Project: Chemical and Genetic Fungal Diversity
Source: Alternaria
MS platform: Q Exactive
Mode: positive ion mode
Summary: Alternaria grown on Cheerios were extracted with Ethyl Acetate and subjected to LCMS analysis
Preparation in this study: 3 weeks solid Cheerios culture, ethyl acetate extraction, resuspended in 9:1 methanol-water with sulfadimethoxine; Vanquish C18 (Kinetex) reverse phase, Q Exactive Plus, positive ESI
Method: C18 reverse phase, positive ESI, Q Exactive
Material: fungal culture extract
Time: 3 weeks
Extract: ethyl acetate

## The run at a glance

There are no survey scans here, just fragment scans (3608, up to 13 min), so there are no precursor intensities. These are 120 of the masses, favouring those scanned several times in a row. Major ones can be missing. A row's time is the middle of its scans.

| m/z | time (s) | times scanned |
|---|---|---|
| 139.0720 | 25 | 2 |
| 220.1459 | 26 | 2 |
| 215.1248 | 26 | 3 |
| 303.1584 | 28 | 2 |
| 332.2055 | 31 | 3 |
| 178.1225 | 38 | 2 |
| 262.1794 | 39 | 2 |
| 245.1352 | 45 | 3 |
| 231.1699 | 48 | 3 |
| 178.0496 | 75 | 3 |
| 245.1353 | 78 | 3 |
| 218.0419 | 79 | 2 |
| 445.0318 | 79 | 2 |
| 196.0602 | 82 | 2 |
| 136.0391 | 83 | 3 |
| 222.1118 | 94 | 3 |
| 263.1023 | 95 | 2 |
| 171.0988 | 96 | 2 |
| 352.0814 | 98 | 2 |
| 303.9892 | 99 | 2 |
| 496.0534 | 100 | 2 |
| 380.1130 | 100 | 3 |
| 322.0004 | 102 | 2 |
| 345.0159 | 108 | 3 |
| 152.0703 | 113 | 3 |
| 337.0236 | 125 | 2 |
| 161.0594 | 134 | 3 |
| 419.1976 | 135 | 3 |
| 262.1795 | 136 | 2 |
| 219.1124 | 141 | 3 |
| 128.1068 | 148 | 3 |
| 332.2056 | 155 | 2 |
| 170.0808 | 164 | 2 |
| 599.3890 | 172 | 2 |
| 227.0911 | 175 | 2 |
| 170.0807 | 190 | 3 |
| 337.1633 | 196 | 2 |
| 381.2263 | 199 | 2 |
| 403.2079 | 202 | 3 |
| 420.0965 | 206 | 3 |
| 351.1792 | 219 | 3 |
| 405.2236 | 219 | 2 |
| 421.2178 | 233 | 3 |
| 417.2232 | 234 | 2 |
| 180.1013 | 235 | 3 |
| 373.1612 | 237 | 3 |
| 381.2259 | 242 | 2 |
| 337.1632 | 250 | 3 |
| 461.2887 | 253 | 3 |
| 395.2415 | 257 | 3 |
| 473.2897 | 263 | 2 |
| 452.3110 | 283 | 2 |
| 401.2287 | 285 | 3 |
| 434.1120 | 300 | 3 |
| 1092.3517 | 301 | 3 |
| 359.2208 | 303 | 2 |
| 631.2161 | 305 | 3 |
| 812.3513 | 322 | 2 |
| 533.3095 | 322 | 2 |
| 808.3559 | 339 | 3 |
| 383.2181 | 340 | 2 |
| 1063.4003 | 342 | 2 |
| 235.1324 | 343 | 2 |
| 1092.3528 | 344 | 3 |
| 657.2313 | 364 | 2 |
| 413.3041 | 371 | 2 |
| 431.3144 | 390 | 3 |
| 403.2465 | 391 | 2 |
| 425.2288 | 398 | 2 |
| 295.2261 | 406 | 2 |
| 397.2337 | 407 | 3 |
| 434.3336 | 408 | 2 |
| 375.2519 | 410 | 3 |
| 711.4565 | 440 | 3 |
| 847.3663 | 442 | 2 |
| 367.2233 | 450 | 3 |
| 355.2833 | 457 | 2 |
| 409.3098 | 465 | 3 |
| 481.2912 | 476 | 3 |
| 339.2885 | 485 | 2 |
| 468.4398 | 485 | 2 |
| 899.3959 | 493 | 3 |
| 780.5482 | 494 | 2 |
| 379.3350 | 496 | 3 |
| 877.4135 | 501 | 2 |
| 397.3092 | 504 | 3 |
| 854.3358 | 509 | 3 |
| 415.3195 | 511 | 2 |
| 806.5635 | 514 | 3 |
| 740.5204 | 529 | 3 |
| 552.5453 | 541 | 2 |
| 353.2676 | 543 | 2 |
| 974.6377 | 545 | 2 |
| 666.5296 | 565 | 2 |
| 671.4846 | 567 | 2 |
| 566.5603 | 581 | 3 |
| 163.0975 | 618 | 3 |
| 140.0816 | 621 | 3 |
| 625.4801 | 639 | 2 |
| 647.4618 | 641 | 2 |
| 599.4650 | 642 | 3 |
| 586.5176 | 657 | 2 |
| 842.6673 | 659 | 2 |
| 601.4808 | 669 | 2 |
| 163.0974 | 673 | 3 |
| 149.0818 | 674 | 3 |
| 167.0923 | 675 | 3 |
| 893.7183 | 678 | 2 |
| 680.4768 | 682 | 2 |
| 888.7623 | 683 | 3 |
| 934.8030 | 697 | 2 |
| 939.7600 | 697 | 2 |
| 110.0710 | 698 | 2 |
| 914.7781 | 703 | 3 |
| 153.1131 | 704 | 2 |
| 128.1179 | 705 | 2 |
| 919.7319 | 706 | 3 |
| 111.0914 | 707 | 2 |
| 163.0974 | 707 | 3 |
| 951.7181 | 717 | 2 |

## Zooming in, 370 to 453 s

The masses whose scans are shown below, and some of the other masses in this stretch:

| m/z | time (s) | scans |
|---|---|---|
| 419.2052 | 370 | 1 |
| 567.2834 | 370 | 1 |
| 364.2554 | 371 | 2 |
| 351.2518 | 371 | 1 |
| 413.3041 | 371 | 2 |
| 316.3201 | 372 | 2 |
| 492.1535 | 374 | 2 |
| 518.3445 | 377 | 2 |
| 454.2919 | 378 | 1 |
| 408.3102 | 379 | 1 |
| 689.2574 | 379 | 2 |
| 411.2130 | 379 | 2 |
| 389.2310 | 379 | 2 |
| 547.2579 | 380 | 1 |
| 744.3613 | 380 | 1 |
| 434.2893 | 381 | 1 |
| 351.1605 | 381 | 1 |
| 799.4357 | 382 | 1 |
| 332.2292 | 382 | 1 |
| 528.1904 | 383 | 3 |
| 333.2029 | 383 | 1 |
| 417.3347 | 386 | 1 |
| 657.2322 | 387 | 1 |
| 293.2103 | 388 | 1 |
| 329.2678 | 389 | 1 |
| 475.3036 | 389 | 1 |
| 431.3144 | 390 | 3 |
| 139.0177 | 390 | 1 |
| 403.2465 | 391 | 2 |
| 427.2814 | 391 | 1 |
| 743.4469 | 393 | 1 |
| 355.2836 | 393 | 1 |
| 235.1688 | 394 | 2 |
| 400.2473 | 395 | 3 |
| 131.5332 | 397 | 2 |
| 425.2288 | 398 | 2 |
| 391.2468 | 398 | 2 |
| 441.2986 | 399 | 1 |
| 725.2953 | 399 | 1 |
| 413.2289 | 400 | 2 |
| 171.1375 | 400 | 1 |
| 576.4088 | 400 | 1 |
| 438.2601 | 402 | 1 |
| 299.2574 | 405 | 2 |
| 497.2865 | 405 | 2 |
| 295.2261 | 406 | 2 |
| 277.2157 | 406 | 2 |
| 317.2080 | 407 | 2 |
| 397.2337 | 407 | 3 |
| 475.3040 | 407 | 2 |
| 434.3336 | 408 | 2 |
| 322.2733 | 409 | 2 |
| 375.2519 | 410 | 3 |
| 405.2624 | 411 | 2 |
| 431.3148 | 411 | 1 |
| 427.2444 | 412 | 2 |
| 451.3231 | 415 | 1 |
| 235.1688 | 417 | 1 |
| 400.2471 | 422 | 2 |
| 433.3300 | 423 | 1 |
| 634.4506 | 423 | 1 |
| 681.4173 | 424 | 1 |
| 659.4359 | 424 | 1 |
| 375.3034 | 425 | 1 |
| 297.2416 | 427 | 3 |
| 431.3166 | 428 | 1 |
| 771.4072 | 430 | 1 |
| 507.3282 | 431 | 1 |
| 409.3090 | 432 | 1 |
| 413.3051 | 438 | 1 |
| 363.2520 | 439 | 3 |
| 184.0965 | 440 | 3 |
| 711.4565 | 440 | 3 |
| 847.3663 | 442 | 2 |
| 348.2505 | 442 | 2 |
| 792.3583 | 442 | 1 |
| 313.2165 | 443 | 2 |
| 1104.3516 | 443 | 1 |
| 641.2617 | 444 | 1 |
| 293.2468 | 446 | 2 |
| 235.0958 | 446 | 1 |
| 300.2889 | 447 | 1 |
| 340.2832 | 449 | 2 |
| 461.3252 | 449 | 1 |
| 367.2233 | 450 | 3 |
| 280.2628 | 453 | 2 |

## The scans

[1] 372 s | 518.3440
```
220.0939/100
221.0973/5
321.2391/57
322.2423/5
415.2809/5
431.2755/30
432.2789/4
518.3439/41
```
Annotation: Ion formula probably C28H49NNaO6+. (p = 0.63)

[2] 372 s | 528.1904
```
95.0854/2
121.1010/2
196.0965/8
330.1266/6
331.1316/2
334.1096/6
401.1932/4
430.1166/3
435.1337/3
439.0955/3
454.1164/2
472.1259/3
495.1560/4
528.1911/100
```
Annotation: Tentatively Adavivint, CC(C)CC(=O)Nc1cncc(-c2ccc3[nH]nc(-c4nc5c(-c6cccc(F)c6)cncc5[nH]4)c3c2)c1 (C29H24FN7O, [M+Na]+). (p = 0.58).
Structure candidates for C29H24FN7O [M+Na]+, most likely first:
  Adavivint, CC(C)CC(=O)Nc1cncc(-c2ccc3[nH]nc(-c4nc5c(-c6cccc(F)c6)cncc5[nH]4)c3c2)c1 (58%)
  not listed (42%)

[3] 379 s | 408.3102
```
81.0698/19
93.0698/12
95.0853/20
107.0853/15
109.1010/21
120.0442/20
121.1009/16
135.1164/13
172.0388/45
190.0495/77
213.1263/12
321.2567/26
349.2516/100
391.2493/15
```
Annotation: Ion formula probably C24H42NO4+.

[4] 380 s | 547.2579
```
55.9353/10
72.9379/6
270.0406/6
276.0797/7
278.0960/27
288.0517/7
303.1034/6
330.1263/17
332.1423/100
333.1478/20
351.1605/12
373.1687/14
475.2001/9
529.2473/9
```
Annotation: Candidate ion formulas, none certain: C35H35N2O4+ 0.88; C27H39N4O6S+ 0.11. Top candidate: [M+H]+ of C35H34N2O4.

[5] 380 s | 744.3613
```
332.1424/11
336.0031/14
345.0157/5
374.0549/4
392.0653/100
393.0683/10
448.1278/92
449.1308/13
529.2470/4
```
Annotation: Candidate ion formulas, none certain: C36H60NO11P2+ 0.13.

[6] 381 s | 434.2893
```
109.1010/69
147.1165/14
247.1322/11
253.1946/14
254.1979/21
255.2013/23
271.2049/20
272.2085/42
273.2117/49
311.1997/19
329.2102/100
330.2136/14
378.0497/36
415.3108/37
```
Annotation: C25H40NO5+; most likely C25H36O5 as [M+NH4]+. No structure assigned. (p = 0.85)

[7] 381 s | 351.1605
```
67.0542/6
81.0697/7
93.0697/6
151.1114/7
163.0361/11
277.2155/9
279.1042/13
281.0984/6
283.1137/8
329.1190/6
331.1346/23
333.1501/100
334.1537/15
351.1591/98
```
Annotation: Mass differences fit H2O to 333.1501. Fragments with one fitting formula: 151.1114 C10H15O+, 93.0697 C7H9+, 81.0697 C6H9+, 67.0542 C5H7+.

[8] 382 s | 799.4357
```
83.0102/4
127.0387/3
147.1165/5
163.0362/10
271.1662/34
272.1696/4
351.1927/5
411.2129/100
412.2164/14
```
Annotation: C46H64NaO10+; most likely C23H32O5 as [2M+Na]+. No structure assigned. Another ion of the same compound would help confirm this. (p = 0.79)

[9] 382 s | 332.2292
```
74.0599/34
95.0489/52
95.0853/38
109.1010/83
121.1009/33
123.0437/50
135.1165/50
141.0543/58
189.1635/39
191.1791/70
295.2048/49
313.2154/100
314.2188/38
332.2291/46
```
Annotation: C21H31O3+; most likely C21H30O3 as [M+H]+. No structure assigned. What was isolated is the M+1 isotope of that ion. (p = 0.89)

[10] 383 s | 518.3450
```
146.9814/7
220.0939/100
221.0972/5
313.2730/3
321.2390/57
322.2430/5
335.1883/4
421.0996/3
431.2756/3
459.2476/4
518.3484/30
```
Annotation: Ion formula probably C28H49NNaO6+. (p = 0.63)

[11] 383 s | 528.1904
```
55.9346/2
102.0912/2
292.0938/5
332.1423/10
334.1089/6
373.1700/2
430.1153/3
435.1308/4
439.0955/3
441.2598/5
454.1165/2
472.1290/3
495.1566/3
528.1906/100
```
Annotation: Tentatively Adavivint, CC(C)CC(=O)Nc1cncc(-c2ccc3[nH]nc(-c4nc5c(-c6cccc(F)c6)cncc5[nH]4)c3c2)c1 (C29H24FN7O, [M+Na]+). This scan alone may not settle the call. (p = 0.53).
Structure candidates for C29H24FN7O [M+Na]+, most likely first:
  Adavivint, CC(C)CC(=O)Nc1cncc(-c2ccc3[nH]nc(-c4nc5c(-c6cccc(F)c6)cncc5[nH]4)c3c2)c1 (53%)
  not listed (47%)

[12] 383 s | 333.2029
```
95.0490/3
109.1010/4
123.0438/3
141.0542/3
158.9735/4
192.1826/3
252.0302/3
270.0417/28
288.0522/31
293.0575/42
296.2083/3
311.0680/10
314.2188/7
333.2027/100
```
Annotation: Ion formula probably C18H30NaO4+. This scan alone may not settle the call.

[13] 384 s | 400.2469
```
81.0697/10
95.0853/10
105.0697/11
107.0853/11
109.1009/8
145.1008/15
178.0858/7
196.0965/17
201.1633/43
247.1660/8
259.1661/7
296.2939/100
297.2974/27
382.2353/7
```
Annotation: C24H34NO4+; most likely C24H33NO4 as [M+H]+. No structure assigned.

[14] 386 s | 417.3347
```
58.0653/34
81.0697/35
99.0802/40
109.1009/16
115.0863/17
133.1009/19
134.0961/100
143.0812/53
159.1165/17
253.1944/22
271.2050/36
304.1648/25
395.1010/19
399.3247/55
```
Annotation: The ion is C27H45O3+. This scan alone may not settle the call. (p = 0.96).
Structure candidates for C27H44O3 [M+H]+, most likely first:
  CC(CO)CCC1OC2CC3C4CC=C5CC(O)CCC5(C)C4CCC3(C)C2C1C (18%)
  Calcitriol, C=C1C(=CC=C2CCCC3(C)C2CCC3C(C)CCCC(C)(C)O)CC(O)CC1O (17%)
  Secalciferol, C=C1CCC(O)CC1=CC=C1CCCC2(C)C1CCC2C(C)CCC(O)C(C)(C)O (6%)
  not listed (59%)

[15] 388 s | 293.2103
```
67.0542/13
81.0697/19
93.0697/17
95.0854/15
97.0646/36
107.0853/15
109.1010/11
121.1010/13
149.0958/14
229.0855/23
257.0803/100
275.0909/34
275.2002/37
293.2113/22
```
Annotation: The ion is C18H29O3+. (p = 1.00)

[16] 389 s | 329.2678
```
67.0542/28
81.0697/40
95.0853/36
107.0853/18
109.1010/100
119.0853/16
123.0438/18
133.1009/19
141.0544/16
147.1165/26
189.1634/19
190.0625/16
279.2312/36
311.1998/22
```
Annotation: Tentatively the lipid FA 19:1;O2 (C19H36O4, [M+H]+). (p = 0.52)

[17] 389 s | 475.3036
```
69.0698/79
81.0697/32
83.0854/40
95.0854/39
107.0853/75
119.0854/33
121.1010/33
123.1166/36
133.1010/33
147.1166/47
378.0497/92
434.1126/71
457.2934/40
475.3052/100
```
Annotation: The ion is C28H43O6+. (p = 0.99)

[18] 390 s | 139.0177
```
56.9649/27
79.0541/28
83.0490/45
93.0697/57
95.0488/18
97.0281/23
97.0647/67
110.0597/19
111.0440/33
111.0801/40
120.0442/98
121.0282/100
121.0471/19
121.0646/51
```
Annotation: Probably not a sample metabolite as such: calcium adduct ion, CaC4H7N2O+. This scan alone may not settle the call. (p = 0.77)

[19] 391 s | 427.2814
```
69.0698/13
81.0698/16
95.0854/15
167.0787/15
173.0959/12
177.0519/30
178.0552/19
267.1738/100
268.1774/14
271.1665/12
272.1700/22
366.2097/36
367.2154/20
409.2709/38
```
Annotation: Mass differences fit H2O to 409.2709. Fragments with one fitting formula: 95.0854 C7H11+, 81.0698 C6H9+, 69.0698 C5H9+.

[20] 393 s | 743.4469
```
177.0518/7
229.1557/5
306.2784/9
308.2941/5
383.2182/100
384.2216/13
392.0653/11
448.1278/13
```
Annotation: Ion formula probably C44H64NaO8+. (p = 0.81)

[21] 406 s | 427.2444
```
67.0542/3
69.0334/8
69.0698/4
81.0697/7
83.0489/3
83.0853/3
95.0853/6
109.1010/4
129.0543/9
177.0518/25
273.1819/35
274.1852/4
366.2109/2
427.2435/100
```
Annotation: C24H36NaO5+; most likely C24H36O5 as [M+Na]+. No structure assigned. (p = 0.95)

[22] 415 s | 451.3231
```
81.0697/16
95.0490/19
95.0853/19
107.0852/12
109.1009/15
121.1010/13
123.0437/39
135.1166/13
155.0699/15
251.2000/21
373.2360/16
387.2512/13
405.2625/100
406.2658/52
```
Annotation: Mass differences fit C2H7N to 406.2658. Fragments with one fitting formula: 155.0699 C8H11O3+, 123.0437 C7H7O2+, 95.0853 C7H11+, 95.0490 C6H7O+, 81.0697 C6H9+.

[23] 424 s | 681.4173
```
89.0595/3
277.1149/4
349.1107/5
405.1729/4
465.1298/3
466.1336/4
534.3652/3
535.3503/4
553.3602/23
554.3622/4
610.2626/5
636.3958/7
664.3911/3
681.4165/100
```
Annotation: C36H58N4NaO7+; most likely C36H58N4O7 as [M+Na]+. No structure assigned. (p = 0.90).
Structure candidates for C36H58N4O7 [M+Na]+, most likely first:
  Fusaristatin A, C=C1NC(=O)C(C)C(CCC(C)C(=O)C=CC(C)=CCCC(C)CCCCCC)OC(=O)C(CCC(N)=O)NC(=O)C(C)CNC1=O (50%)
  not listed (50%)

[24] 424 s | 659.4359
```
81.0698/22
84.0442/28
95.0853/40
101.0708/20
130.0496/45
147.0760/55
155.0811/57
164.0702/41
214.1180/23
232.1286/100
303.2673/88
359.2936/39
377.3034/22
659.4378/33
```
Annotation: Elutes with scan 23, and the two masses fit one molecule, C36H58N4O7, as [M+Na]+ there and [M+H]+ here. Tentatively Fusaristatin A, C=C1NC(=O)C(C)C(CCC(C)C(=O)C=CC(C)=CCCC(C)CCCCCC)OC(=O)C(CCC(N)=O)NC(=O)C(C)CNC1=O or a related isomer (C36H58N4O7, [M+H]+). (p = 0.69)

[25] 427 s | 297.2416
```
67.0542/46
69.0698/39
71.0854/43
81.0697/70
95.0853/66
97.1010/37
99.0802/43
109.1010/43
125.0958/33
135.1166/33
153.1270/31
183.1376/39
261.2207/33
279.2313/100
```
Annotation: The ion is C18H33O3+. (p = 1.00)

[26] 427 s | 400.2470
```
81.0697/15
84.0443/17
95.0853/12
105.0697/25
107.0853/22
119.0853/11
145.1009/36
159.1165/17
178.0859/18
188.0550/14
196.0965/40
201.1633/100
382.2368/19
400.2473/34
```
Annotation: [M+H]+ of Altersetin (C24H33NO4); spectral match. C(=CC=CC)C1C=CC2CC(C)CCC2C1(C)C(O)=C1C(=O)C(C(C)O)N=C1O Ambiguous: CC=CC=CC1C=CC2CC(C)CCC2C1(C)C(=O)c1c(O)[nH]c(C(C)O)c1O fits too. Compound class: Pyrrolines.

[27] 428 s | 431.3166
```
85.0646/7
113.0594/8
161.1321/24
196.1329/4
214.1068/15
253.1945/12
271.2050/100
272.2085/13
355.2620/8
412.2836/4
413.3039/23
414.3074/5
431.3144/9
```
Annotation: C27H43O4+; most likely C27H42O4 as [M+H]+. No structure assigned. (p = 0.96) Class: Steroids and steroid derivatives.

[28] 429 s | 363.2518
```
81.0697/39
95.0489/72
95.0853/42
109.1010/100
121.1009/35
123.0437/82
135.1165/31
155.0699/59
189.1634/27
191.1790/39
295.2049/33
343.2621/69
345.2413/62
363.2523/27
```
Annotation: The ion is C22H35O4+. (p = 1.00) Class: Prenol lipids.

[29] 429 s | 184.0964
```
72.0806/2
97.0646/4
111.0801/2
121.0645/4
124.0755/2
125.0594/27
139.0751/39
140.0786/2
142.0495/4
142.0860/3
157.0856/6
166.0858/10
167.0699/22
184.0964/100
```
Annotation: C9H14NO3+; most likely C9H13NO3 as [M+H]+. No structure assigned. (p = 0.93).
Structure candidates for C9H13NO3 [M+H]+, most likely first:
  3-Aipta, CC(=O)C1=C(O)C(C(C)C)NC1=O (15%)
  not listed (85%)

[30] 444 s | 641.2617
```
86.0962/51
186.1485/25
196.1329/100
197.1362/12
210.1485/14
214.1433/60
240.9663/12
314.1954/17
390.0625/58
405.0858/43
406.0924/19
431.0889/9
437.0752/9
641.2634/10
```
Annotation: Candidate ion formulas, none certain: C32H41N4O8S+ 0.10. Fragments with one fitting formula: 86.0962 C5H12N+. Often a marker: 86.0962 (leucine or isoleucine immonium); isomers are possible.

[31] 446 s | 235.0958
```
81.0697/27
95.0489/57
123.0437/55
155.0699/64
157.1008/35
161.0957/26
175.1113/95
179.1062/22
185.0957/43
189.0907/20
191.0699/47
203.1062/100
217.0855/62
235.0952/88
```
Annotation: The ion is C13H15O4+. (p = 1.00)

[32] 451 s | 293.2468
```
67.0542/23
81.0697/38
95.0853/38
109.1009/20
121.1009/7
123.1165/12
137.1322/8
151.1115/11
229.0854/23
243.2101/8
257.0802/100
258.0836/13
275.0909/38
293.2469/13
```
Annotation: The ion is C19H33O2+.

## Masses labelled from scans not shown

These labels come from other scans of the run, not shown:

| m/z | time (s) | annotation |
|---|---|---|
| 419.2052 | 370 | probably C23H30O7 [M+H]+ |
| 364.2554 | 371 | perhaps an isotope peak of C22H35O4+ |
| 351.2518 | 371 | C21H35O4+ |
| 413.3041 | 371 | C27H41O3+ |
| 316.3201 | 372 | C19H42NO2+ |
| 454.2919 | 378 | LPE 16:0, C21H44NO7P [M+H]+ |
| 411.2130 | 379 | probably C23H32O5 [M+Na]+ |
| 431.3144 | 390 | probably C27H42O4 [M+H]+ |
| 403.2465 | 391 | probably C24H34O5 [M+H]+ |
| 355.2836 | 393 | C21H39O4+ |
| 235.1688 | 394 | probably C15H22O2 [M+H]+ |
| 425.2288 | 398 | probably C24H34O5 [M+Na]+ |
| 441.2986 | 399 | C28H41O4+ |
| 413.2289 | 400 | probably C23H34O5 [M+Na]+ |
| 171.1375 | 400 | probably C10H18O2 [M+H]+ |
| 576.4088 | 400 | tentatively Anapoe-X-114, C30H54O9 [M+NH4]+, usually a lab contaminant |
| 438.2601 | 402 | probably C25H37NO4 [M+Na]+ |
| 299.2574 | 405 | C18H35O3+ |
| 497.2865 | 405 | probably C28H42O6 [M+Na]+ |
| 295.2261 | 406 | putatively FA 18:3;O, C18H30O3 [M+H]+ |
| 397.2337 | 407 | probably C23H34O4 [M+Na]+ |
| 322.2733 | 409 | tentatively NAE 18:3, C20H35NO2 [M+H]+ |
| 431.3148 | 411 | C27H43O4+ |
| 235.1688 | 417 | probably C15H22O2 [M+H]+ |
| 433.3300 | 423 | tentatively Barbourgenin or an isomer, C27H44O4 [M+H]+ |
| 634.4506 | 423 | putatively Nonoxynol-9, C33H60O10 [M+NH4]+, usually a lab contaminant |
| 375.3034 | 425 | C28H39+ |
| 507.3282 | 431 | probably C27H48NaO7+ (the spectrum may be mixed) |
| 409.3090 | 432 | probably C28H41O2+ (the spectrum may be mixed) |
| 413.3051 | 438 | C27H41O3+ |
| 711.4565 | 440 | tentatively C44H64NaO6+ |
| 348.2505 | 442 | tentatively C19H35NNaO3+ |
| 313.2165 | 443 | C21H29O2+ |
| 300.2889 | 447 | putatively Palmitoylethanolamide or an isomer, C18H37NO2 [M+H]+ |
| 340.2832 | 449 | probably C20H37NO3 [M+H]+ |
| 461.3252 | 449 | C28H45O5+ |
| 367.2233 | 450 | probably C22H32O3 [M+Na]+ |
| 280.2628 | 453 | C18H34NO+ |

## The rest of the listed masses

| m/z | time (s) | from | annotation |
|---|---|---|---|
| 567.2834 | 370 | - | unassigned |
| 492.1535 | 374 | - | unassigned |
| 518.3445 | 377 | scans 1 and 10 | tentatively C28H49NNaO6+ |
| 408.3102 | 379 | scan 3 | tentatively C24H42NO4+ |
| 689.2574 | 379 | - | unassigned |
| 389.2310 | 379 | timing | probably [M+H]+ of the molecule that gives 411.2130 (C23H32O5) |
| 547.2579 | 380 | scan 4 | unassigned |
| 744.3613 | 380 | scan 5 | unassigned |
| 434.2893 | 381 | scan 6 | probably C25H36O5 [M+NH4]+ |
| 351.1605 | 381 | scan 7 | unassigned |
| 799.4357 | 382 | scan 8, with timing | probably [2M+Na]+ of the molecule that gives 411.2130 (C23H32O5) |
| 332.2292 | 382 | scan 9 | perhaps an isotope peak of C21H31O3+ |
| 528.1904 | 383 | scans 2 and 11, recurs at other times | tentatively Adavivint, C29H24FN7O [M+Na]+ (perhaps background, or a peak's tail) |
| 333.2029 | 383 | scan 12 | tentatively C18H30NaO4+ |
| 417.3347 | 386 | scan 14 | probably C27H45O3+ |
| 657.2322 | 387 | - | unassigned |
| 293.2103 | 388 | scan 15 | C18H29O3+ |
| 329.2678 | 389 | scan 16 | tentatively FA 19:1;O2, C19H36O4 [M+H]+ |
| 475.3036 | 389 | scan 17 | C28H43O6+ |
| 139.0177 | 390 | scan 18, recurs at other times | probably a calcium adduct ion (perhaps background, or a peak's tail) |
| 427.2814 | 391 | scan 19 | unassigned |
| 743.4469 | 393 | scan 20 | tentatively C44H64NaO8+ |
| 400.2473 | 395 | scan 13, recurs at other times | probably C24H33NO4 [M+H]+ (perhaps background, or a peak's tail) |
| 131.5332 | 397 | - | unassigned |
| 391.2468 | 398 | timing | probably [M+H]+ of the molecule that gives 413.2289 (C23H34O5) |
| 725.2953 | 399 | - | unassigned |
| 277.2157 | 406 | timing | probably [M+H-H2O]+ of the molecule that gives 295.2261 (putatively FA 18:3;O) |
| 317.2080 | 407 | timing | probably [M+Na]+ of the molecule that gives 295.2261 (putatively FA 18:3;O) |
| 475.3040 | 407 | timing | probably [M+H]+ of the molecule that gives 497.2865 (C28H42O6) |
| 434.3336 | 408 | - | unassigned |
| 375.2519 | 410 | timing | probably [M+H]+ of the molecule that gives 397.2337 (C23H34O4) |
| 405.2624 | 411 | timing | probably [M+H]+ of the molecule that gives 427.2444 (C24H36O5) |
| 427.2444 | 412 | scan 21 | probably C24H36O5 [M+Na]+ |
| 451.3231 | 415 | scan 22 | unassigned |
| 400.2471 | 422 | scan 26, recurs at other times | putatively Altersetin or an isomer, C24H33NO4 [M+H]+ (perhaps background, or a peak's tail) |
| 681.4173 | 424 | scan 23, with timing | probably [M+Na]+ of the molecule that gives 659.4359 (tentatively Fusaristatin A or an isomer) |
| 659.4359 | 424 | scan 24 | tentatively Fusaristatin A or an isomer, C36H58N4O7 [M+H]+ |
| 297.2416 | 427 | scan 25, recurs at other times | C18H33O3+ (perhaps background, or a peak's tail) |
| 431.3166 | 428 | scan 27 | probably C27H42O4 [M+H]+ |
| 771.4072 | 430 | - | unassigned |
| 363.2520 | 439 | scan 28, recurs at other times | C22H35O4+ (perhaps background, or a peak's tail) |
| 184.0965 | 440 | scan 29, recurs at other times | probably C9H13NO3 [M+H]+ (perhaps background, or a peak's tail) |
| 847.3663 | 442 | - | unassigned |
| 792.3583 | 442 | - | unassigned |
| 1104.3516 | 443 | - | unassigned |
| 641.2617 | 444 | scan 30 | unassigned |
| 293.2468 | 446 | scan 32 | probably C19H33O2+ |
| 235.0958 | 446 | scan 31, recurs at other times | C13H15O4+ (perhaps background, or a peak's tail) |

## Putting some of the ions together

- At 379 s, 3 masses probably come from one molecule, C23H32O5: 411.2130 [M+Na]+, 389.2310 [M+H]+ and 799.4357 [2M+Na]+.
- At 400 s, 2 masses probably come from one molecule, C23H34O5: 413.2289 [M+Na]+ and 391.2468 [M+H]+.
- At 405 s, 2 masses probably come from one molecule, C28H42O6: 497.2865 [M+Na]+ and 475.3040 [M+H]+.
- At 406 s, 3 masses probably come from one molecule, putatively FA 18:3;O (C18H30O3): 295.2261 [M+H]+, 317.2080 [M+Na]+ and 277.2157 [M+H-H2O]+.
- At 407 s, 2 masses probably come from one molecule, C23H34O4: 397.2337 [M+Na]+ and 375.2519 [M+H]+.
- At 412 s, 2 masses probably come from one molecule, C24H36O5: 427.2444 [M+Na]+ and 405.2624 [M+H]+.
- At 424 s, 2 masses probably come from one molecule, tentatively Fusaristatin A or an isomer (C36H58N4O7): 659.4359 [M+H]+ and 681.4173 [M+Na]+.